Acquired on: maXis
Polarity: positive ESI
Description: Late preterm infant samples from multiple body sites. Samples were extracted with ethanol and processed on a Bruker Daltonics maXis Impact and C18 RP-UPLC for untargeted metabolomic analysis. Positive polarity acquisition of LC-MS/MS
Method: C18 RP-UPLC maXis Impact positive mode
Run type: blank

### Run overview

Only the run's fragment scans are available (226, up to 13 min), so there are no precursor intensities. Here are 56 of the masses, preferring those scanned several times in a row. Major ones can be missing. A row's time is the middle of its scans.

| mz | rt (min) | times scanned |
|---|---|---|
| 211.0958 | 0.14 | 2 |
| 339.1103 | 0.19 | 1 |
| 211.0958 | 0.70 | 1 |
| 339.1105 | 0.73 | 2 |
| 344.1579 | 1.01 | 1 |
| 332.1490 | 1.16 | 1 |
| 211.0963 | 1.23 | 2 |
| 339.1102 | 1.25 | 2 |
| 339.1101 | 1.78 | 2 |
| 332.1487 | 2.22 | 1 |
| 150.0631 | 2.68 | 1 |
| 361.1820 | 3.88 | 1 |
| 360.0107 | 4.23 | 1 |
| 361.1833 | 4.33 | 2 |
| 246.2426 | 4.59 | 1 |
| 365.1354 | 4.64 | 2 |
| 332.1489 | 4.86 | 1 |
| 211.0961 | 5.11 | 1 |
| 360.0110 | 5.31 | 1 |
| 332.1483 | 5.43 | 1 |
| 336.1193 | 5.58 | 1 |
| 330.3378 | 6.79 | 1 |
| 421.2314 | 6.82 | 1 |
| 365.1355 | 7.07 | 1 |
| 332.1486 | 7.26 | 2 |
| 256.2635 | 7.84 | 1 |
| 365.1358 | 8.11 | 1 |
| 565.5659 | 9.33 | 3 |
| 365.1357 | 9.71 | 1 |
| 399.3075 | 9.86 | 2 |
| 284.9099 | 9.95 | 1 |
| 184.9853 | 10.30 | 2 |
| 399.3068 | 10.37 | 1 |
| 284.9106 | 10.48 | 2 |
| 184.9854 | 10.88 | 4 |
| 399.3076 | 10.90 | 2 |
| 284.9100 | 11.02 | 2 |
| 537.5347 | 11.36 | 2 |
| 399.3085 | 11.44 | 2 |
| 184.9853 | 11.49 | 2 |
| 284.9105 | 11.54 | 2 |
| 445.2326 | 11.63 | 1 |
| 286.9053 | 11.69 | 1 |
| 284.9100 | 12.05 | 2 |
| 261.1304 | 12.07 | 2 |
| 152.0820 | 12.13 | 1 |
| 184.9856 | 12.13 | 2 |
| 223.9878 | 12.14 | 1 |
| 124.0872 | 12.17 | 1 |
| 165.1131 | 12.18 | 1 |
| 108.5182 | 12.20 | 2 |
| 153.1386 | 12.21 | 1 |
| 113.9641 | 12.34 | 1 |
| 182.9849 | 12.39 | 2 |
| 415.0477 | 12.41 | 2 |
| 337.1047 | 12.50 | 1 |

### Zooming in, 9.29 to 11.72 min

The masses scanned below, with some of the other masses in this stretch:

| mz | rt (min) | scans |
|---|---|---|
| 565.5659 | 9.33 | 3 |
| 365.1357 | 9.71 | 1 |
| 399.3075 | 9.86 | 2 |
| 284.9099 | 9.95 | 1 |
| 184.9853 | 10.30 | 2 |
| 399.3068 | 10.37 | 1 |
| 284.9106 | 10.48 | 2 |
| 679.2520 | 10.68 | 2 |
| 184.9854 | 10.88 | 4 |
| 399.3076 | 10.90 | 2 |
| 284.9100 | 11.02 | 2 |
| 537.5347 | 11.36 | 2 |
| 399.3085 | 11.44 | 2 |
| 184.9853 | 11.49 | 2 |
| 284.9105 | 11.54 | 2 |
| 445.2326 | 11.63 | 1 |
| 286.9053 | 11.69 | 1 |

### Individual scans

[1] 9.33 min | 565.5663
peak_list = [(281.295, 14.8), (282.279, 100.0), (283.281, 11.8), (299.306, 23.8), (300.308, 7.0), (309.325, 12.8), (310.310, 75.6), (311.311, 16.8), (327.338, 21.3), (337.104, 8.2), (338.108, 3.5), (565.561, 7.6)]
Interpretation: Likely N-[2-(hexadecanoylamino)ethyl]octadecanamide, CCCCCCCCCCCCCCCCCC(=O)NCCNC(=O)CCCCCCCCCCCCCCC or a close isomer (C36H72N2O2, [M+H]+). Estimated probability 0.73. Class: Fatty Acyls.
Peaks:
  m/z 327.338 C20H43N2O+
  m/z 310.310 C20H40NO+
  m/z 309.325 C20H41N2+
  m/z 299.306 C18H39N2O+
  m/z 282.279 C18H36NO+
  m/z 281.295 C18H37N2+

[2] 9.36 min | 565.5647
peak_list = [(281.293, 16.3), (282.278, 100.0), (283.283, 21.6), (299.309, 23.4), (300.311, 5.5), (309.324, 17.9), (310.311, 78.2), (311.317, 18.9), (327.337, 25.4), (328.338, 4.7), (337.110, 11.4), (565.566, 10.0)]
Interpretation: Likely N-[2-(hexadecanoylamino)ethyl]octadecanamide, CCCCCCCCCCCCCCCCCC(=O)NCCNC(=O)CCCCCCCCCCCCCCC or a close isomer (C36H72N2O2, [M+H]+). Estimated probability 0.73. Class: Fatty Acyls.
Peaks:
  m/z 565.566 precursor
  m/z 327.337 C20H43N2O+
  m/z 310.311 C20H40NO+
  m/z 309.324 C20H41N2+
  m/z 299.309 C18H39N2O+
  m/z 282.278 C18H36NO+
  m/z 281.293 C18H37N2+

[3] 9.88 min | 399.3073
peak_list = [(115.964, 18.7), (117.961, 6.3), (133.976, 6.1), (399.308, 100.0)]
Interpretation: Ion formula probably C28H40Na+. This ion alone may not settle the call.

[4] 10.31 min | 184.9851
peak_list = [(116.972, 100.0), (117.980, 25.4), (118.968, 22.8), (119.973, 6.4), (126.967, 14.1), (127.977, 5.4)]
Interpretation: Reads as inorganic or metal-containing ion. Estimated probability 0.80.

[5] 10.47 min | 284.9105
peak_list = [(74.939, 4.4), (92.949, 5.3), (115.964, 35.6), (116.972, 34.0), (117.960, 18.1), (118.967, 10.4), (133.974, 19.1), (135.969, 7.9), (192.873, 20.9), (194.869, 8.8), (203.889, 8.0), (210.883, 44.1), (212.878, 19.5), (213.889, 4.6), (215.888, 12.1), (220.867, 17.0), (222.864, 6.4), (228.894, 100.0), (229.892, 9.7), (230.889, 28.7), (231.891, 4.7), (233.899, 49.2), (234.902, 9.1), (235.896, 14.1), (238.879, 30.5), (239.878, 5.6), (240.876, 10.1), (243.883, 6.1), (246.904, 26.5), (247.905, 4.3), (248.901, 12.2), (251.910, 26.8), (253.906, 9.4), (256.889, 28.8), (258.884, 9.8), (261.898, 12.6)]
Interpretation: Reads as inorganic or metal-containing ion. Estimated probability 0.80.

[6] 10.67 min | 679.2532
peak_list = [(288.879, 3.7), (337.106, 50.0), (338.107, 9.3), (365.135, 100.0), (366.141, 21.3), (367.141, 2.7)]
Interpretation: Formula candidates: C40H39O10+, score 0.17; C29H43O18+, score 0.10. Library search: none.

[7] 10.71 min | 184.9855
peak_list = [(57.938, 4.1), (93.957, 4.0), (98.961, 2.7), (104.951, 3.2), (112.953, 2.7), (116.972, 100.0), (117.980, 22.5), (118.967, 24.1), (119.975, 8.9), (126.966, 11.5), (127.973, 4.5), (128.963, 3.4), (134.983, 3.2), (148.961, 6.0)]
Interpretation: Reads as inorganic or metal-containing ion. Estimated probability 0.80.

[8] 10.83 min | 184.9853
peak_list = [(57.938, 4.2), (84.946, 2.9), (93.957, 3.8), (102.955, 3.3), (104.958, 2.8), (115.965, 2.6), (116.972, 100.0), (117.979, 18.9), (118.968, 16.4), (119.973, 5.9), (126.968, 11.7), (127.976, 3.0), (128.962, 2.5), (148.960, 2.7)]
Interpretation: Reads as inorganic or metal-containing ion. Estimated probability 0.80.

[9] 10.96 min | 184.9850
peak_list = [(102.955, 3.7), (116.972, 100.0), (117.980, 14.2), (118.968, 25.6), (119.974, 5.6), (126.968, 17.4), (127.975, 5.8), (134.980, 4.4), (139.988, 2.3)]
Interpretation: Reads as inorganic or metal-containing ion. Estimated probability 0.80.

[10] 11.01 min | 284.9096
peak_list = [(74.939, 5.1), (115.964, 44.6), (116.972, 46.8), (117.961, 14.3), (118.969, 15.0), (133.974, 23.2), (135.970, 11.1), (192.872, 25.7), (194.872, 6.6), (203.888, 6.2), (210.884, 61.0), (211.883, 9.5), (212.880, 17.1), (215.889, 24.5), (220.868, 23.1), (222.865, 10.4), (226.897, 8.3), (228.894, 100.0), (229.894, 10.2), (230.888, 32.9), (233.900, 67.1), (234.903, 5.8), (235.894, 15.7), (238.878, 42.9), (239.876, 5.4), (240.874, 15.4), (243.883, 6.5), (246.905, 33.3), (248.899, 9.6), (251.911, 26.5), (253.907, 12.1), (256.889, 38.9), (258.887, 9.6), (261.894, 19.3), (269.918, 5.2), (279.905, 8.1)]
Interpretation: Reads as inorganic or metal-containing ion. Estimated probability 0.80.

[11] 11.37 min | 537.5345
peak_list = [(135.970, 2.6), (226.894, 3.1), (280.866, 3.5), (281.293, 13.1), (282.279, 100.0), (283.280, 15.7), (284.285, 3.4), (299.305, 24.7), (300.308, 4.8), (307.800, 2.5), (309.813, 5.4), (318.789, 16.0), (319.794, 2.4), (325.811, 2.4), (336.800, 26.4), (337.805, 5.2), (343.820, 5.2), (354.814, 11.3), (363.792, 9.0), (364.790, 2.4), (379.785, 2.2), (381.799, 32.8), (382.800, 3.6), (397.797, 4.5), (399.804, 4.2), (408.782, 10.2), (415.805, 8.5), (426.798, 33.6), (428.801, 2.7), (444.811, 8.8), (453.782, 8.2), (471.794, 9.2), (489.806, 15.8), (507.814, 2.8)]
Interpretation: Tentatively N-[2-(hexadecanoylamino)ethyl]hexadecanamide, CCCCCCCCCCCCCCCC(=O)NCCNC(=O)CCCCCCCCCCCCCCC or a related isomer (C34H68N2O2, [M+H]+). Some main peaks are unassigned, so the spectrum may be mixed.

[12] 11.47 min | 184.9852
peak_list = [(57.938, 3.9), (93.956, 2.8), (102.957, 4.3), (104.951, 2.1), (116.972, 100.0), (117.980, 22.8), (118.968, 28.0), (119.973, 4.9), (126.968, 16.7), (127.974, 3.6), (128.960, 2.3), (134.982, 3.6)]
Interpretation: Reads as inorganic or metal-containing ion. Estimated probability 0.80.

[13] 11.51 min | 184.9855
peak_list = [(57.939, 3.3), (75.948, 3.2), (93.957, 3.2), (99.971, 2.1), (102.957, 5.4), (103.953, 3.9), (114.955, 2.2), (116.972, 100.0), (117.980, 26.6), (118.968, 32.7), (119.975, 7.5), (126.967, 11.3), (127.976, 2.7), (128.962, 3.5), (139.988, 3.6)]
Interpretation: Reads as inorganic or metal-containing ion. Estimated probability 0.80.

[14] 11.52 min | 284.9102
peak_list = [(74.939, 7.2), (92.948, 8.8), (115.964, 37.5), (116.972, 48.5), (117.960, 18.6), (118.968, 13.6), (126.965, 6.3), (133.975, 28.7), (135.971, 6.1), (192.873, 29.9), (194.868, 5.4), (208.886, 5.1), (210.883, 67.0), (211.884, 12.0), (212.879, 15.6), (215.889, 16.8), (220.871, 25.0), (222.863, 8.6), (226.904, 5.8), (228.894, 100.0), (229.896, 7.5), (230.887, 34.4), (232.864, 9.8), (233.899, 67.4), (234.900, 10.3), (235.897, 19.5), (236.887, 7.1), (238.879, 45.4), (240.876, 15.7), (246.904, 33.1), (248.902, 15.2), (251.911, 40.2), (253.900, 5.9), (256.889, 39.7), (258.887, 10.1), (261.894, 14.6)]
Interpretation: Reads as inorganic or metal-containing ion. Estimated probability 0.80.

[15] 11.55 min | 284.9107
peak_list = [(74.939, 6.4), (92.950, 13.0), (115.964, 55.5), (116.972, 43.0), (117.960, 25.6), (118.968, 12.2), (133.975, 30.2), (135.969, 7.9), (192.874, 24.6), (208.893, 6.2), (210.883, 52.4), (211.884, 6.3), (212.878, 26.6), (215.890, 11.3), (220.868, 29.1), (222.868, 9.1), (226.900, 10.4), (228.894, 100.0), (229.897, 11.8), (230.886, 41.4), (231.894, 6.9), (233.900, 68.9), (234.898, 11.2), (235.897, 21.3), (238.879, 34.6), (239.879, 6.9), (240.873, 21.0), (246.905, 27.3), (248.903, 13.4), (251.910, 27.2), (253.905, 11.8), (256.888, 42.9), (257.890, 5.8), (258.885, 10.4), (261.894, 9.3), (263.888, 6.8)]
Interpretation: Reads as inorganic or metal-containing ion. Estimated probability 0.80.

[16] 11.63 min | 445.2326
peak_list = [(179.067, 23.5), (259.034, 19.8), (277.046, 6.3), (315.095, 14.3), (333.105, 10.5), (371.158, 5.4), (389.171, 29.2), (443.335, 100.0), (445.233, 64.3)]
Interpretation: Ion formula probably C20H39NaO7P+.

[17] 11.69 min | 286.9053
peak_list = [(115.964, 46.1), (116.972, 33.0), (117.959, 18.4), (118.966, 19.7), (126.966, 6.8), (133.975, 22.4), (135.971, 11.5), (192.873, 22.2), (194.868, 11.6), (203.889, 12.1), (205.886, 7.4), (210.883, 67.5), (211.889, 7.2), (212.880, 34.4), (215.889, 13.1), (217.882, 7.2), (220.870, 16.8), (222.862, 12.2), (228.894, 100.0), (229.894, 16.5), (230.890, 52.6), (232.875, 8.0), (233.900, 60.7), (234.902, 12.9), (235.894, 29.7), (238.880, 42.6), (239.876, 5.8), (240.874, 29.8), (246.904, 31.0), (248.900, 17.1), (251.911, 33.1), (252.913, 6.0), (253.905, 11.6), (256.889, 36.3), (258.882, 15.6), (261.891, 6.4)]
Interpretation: Reads as inorganic or metal-containing ion. Estimated probability 0.80.

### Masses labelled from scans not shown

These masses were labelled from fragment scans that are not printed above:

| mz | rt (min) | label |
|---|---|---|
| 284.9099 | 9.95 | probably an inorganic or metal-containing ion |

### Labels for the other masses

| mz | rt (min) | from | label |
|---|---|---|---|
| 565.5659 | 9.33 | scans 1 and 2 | likely N-[2-(hexadecanoylamino)ethyl]octadecanamide or an isomer, C36H72N2O2 [M+H]+, usually a lab contaminant |
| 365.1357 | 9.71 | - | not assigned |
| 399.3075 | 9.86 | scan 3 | tentatively C28H40Na+ |
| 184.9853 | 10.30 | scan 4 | probably an inorganic or metal-containing ion |
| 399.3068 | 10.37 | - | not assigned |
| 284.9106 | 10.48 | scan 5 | probably an inorganic or metal-containing ion |
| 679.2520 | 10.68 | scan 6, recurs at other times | not assigned (perhaps background, or a peak's tail) |
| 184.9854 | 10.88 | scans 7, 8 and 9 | probably an inorganic or metal-containing ion |
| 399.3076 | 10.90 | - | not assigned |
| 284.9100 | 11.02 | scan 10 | probably an inorganic or metal-containing ion |
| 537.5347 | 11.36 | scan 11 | tentatively N-[2-(hexadecanoylamino)ethyl]hexadecanamide or an isomer, C34H68N2O2 [M+H]+ (the spectrum may be mixed), usually a lab contaminant |
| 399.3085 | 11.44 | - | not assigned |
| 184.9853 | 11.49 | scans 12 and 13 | probably an inorganic or metal-containing ion |
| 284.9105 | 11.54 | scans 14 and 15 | probably an inorganic or metal-containing ion |
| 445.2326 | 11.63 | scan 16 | tentatively C20H39NaO7P+ |
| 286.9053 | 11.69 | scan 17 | probably an inorganic or metal-containing ion |